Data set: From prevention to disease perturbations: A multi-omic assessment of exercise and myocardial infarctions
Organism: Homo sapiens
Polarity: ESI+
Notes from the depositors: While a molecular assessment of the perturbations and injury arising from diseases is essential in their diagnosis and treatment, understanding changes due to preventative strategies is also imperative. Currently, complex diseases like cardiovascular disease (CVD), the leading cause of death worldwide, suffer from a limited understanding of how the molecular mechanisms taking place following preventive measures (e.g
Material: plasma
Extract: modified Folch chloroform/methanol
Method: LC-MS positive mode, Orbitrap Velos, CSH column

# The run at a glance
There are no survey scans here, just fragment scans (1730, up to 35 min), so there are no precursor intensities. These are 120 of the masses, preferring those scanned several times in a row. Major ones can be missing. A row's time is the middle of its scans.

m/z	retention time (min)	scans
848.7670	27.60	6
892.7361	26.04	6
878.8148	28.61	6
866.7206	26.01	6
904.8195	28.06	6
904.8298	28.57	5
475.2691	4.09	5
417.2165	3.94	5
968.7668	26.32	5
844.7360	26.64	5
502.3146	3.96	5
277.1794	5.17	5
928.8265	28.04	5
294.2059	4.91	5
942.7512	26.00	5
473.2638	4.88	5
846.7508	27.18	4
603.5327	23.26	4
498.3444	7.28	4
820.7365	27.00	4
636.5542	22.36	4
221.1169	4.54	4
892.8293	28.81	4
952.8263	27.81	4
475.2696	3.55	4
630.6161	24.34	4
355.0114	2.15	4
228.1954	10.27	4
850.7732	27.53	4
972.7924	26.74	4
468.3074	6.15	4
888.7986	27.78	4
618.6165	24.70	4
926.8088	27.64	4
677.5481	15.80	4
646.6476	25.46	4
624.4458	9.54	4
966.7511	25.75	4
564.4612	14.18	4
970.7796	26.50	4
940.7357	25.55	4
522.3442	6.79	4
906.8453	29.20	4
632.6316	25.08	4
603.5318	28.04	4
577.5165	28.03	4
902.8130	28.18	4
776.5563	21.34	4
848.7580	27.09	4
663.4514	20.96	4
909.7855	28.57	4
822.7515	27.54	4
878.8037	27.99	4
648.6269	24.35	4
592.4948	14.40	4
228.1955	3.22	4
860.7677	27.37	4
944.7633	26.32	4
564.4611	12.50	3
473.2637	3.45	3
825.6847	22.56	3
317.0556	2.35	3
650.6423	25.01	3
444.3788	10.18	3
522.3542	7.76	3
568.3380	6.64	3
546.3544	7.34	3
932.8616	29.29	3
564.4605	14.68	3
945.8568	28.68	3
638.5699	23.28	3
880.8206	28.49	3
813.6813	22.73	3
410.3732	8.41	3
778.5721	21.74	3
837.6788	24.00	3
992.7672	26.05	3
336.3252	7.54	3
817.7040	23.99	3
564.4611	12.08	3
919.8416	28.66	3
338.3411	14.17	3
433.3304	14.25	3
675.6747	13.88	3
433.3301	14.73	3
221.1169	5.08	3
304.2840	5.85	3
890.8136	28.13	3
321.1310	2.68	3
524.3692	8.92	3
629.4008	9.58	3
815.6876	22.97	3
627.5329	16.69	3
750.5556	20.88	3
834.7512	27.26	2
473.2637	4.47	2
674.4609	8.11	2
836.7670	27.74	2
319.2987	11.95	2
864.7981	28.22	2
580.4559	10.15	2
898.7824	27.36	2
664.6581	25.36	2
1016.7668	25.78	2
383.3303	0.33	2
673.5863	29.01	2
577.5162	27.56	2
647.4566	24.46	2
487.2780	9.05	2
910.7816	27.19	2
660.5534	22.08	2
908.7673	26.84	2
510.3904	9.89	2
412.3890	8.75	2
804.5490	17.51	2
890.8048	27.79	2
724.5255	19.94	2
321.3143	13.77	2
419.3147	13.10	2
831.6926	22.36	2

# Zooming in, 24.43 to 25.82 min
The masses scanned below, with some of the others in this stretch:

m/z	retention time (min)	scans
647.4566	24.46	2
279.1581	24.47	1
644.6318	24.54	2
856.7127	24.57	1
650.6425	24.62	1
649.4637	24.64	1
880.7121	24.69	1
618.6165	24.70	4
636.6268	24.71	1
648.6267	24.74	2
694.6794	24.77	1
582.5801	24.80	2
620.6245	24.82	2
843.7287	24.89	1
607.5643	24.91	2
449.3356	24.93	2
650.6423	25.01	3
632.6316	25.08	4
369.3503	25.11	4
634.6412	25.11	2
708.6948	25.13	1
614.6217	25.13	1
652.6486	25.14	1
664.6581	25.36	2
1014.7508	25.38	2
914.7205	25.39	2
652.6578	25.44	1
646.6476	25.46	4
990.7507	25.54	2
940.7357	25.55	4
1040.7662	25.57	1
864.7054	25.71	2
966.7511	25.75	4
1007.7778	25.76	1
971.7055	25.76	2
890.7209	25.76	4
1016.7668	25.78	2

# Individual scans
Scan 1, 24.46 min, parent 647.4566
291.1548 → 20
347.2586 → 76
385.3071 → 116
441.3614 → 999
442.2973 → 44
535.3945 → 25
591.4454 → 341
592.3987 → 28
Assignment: Ion formula C42H64O3P+; adduct and structure open. A better scan would help confirm this.

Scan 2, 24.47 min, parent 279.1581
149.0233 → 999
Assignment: Ion C16H23O4+, likely [M+H]+ of C16H22O4; structure open. Likely class: Benzene and substituted derivatives. A better scan would help confirm this.
Structure candidates for C16H22O4 [M+H]+, most likely first:
Dibutyl phthalate, CCCCOC(=O)c1ccccc1C(=O)OCCCC, p=0.25
Diisobutyl phthalate, CC(C)COC(=O)c1ccccc1C(=O)OCC(C)C, p=0.07
Octyl hydrogen phthalate, CCCCCCCCOC(=O)c1ccccc1C(=O)O, p=0.05
something else, p=0.63
Annotated peaks:
149.0233: C8H5O3+

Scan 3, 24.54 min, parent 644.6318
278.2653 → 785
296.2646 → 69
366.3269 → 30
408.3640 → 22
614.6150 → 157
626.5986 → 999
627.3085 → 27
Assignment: Ion C43H82NO2+, likely [M+H-H2O]+ of C43H83NO3; structure open. A better scan would help confirm this.
Annotated peaks:
626.5986: C43H78O2+•

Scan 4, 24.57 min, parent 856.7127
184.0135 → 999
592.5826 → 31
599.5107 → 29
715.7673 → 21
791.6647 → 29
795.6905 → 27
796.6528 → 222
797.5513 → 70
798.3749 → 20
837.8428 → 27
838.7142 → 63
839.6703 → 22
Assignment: Ion formula probably C50H99NO7P+. A better scan would help confirm this.

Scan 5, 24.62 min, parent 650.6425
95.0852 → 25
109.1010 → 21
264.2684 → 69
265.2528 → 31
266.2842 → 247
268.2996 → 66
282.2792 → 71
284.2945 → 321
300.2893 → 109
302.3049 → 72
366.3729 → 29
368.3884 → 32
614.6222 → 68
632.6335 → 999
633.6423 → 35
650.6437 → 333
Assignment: A weak lead: Cer 42:1;O2, C42H83NO3, [M+H]+.
Annotated peaks:
264.2684: C18H34N+
266.2842: C18H36N+
268.2996: C18H38N+
282.2792: C18H36NO+
284.2945: C18H38NO+
300.2893: C18H38NO2+
302.3049: C18H40NO2+
614.6222: C42H80NO+ (loss of 2 H2O)
632.6335: C42H82NO2+ (loss of H2O)
650.6437: C42H84NO3+ precursor

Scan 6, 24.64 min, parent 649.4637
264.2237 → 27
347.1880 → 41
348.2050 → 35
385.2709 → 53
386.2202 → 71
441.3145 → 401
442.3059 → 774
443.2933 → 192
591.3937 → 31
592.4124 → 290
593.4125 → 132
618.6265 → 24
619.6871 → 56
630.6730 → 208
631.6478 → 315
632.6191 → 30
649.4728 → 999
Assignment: Ion formula probably C42H64O3P+. What was isolated is the M+2 isotope of that ion.

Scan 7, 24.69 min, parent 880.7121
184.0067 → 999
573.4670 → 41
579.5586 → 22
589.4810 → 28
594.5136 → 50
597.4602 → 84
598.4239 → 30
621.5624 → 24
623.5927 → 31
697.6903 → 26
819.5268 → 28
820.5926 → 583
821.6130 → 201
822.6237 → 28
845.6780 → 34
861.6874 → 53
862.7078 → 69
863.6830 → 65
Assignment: Ion formula probably C52H99NO7P+. A better scan would help confirm this.

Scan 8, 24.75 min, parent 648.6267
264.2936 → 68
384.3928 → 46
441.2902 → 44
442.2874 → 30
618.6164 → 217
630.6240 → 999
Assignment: Ion formula C42H82NO3+; adduct and structure open. A better scan would help confirm this.

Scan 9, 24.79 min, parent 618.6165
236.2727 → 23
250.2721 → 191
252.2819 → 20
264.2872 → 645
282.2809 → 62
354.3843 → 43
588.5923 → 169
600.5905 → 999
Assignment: Ion formula C41H80NO2+; adduct and structure open. A better scan would help confirm this. Much of the strong signal is not assigned to this ion.

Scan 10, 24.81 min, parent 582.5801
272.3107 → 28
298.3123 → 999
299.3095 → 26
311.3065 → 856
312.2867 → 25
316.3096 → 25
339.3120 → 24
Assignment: Ion formula C37H76NO3+; adduct and structure open. A better scan would help confirm this.

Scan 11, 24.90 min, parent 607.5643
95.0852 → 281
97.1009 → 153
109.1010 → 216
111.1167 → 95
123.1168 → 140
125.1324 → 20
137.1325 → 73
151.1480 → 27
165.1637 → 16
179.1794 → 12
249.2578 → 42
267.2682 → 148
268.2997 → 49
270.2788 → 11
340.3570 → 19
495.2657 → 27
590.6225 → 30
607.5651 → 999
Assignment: Ion formula C39H75O4+; adduct and structure open. Likely class: Glycerolipids.
Annotated peaks:
95.0852: C7H11+
97.1009: C7H13+
109.1010: C8H13+
111.1167: C8H15+
123.1168: C9H15+
125.1324: C9H17+
137.1325: C10H17+
151.1480: C11H19+
165.1637: C12H21+
179.1794: C13H23+
249.2578: C18H33+
267.2682: C18H35O+
607.5651: C39H75O4+ precursor

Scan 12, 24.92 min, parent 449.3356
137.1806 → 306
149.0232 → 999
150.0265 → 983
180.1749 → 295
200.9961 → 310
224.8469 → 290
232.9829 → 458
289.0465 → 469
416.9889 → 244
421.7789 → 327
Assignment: Ion formula probably C26H45N2O4+.

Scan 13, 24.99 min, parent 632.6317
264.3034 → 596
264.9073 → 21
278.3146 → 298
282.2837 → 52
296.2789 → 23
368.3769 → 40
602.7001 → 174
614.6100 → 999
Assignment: Ion formula probably C42H82NO2+. A better scan would help confirm this. Much of the strong signal is not assigned to this ion.

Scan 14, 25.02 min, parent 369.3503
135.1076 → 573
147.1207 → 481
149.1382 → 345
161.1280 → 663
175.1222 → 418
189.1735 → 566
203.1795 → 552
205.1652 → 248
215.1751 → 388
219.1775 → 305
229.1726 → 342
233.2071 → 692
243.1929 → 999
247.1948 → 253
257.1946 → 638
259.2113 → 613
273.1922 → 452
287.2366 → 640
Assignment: Ion formula probably C27H45+. A better scan would help confirm this. Much of the strong signal is not assigned to this ion.

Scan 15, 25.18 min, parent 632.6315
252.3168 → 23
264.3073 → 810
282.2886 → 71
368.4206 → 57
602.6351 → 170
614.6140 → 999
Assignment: Ion formula probably C42H82NO2+. A better scan would help confirm this.

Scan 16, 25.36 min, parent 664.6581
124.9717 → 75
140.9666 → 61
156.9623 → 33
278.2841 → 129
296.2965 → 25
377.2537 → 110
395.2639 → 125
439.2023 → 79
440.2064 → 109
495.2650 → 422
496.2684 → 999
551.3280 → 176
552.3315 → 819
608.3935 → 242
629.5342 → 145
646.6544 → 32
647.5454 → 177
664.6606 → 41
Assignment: Ion formula probably C43H86NO3+. Much of the strong signal is not assigned to this ion.

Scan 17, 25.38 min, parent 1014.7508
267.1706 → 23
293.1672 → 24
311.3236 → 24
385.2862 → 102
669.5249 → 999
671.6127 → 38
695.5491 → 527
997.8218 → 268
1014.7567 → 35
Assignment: Ion formula probably C67H100NO6+. Likely class: Glycerolipids. A better scan would help confirm this.
Annotated peaks:
669.5249: C46H69O3+
695.5491: C44H73NO5+•
1014.7567: C67H100NO6+ precursor

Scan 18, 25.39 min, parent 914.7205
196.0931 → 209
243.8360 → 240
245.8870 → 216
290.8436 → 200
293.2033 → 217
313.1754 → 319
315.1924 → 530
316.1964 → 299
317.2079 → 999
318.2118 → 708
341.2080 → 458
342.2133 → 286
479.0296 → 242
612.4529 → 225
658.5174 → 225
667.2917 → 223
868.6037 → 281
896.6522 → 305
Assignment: Ion formula probably C59H96NO6+.

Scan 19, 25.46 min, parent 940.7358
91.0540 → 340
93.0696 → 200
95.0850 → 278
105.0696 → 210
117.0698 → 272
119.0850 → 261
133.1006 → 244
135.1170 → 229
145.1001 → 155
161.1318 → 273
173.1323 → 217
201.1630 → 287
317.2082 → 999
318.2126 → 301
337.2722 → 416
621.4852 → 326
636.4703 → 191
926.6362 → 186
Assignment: Ion formula C61H98NO6+; adduct and structure open. Likely class: Glycerolipids.
Annotated peaks:
91.0540: C7H7+
93.0696: C7H9+
95.0850: C7H11+
105.0696: C8H9+
117.0698: C9H9+
119.0850: C9H11+
133.1006: C10H13+
135.1170: C10H15+
145.1001: C11H13+
161.1318: C12H17+
173.1323: C13H17+
201.1630: C15H21+
337.2722: C21H37O3+
621.4852: C41H65O4+

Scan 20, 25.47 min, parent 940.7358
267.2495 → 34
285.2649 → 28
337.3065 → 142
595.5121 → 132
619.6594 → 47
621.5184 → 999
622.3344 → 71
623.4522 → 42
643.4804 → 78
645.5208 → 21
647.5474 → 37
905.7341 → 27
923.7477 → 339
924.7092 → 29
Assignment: Ion formula probably C61H98NO6+.

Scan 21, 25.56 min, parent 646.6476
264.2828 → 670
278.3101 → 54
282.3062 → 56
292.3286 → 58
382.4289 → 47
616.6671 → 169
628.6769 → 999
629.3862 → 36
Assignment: Ion formula C43H84NO2+; adduct and structure open. A better scan would help confirm this. Much of the strong signal is not assigned to this ion.

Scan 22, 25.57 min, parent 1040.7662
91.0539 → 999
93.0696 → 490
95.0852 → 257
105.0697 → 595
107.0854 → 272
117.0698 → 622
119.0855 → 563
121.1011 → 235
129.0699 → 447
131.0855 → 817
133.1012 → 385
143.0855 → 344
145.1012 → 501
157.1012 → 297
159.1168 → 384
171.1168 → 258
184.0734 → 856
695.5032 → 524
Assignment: Small ions: 171.1168 C13H15+, 159.1168 C12H15+, 157.1012 C12H13+, 145.1012 C11H13+, 143.0855 C11H11+, 133.1012 C10H13+, 131.0855 C10H11+, 129.0699 C10H9+, 121.1011 C9H13+, 119.0855 C9H11+, 117.0698 C9H9+, 107.0854 C8H11+, 105.0697 C8H9+, 95.0852 C7H11+, 93.0696 C7H9+, 91.0539 C7H7+.

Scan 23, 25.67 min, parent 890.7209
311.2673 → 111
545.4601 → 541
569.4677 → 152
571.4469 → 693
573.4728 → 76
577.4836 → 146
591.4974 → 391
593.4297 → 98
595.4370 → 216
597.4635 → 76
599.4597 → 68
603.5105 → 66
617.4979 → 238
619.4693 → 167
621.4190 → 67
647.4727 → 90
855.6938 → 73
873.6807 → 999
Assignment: Ion formula C57H96NO6+; adduct and structure open.

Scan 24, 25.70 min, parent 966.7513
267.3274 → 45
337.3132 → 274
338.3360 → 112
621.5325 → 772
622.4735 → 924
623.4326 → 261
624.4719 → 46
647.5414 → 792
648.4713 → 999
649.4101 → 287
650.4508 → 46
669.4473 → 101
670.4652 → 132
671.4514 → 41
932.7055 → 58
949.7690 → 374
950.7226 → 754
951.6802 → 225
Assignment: Ion formula probably C63H100NO6+. Likely class: Glycerolipids.
Annotated peaks:
621.5325: C38H71NO5+•
622.4735: C44H62O2+•
623.4326: C42H57NO3+•
950.7226: C62H96NO6+ (loss of CH4)

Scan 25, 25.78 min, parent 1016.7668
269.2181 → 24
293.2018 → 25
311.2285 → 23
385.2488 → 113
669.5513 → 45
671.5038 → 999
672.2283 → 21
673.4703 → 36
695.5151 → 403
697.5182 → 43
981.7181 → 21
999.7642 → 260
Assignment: Ion formula probably C67H102NO6+.
Annotated peaks:
671.5038: C45H67O4+
695.5151: C51H67O+
999.7642: C67H101NO5+•

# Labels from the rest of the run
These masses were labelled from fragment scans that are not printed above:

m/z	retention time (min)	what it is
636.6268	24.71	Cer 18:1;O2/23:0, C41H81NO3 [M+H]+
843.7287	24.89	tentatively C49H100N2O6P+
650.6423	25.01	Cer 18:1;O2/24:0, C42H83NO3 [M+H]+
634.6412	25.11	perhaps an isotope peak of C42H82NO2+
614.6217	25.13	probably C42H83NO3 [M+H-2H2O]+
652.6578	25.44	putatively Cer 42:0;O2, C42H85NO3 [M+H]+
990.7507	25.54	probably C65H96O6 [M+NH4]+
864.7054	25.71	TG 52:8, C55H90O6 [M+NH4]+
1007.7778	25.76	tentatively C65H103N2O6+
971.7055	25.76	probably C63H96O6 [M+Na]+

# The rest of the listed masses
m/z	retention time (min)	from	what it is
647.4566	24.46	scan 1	probably C42H64O3P+
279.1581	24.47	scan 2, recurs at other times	probably C16H22O4 [M+H]+ (perhaps background, or a peak's tail)
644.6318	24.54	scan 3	probably C43H83NO3 [M+H-H2O]+
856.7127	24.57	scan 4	tentatively C50H99NO7P+
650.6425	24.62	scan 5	tentatively Cer 42:1;O2, C42H83NO3 [M+H]+
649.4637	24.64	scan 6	perhaps an isotope peak of C42H64O3P+
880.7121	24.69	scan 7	tentatively C52H99NO7P+
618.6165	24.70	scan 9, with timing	probably [M+H-H2O]+ of the molecule that gives 636.6268 (Cer 18:1;O2/23:0)
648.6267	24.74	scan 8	probably C42H82NO3+
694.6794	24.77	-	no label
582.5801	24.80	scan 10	probably C37H76NO3+
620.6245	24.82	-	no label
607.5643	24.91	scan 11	C39H75O4+
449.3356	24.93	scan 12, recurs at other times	tentatively C26H45N2O4+ (perhaps background, or a peak's tail)
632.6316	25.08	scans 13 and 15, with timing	probably [M+H-H2O]+ of the molecule that gives 650.6423 (Cer 18:1;O2/24:0)
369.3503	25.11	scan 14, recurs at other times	tentatively C27H45+ (the spectrum may be mixed) (perhaps background, or a peak's tail)
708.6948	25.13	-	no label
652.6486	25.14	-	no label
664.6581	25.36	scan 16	tentatively C43H86NO3+ (the spectrum may be mixed)
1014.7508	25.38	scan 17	tentatively C67H100NO6+
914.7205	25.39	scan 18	tentatively C59H96NO6+
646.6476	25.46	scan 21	probably C43H84NO2+ (the spectrum may be mixed)
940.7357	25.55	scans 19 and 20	C61H98NO6+
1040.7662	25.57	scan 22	no label
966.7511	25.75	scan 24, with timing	probably [M+NH4]+ of the molecule that gives 971.7055 (C63H96O6)
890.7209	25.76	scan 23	probably C57H96NO6+
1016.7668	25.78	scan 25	tentatively C67H102NO6+

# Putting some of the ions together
- At 24.71 min, 2 masses probably come from one molecule, Cer 18:1;O2/23:0 (C41H81NO3): 636.6268 [M+H]+ and 618.6165 [M+H-H2O]+.
- At 25.01 min, 2 masses probably come from one molecule, Cer 18:1;O2/24:0 (C42H83NO3): 650.6423 [M+H]+ and 632.6316 [M+H-H2O]+.
- At 25.76 min, 2 masses probably come from one molecule, C63H96O6: 971.7055 [M+Na]+ and 966.7511 [M+NH4]+.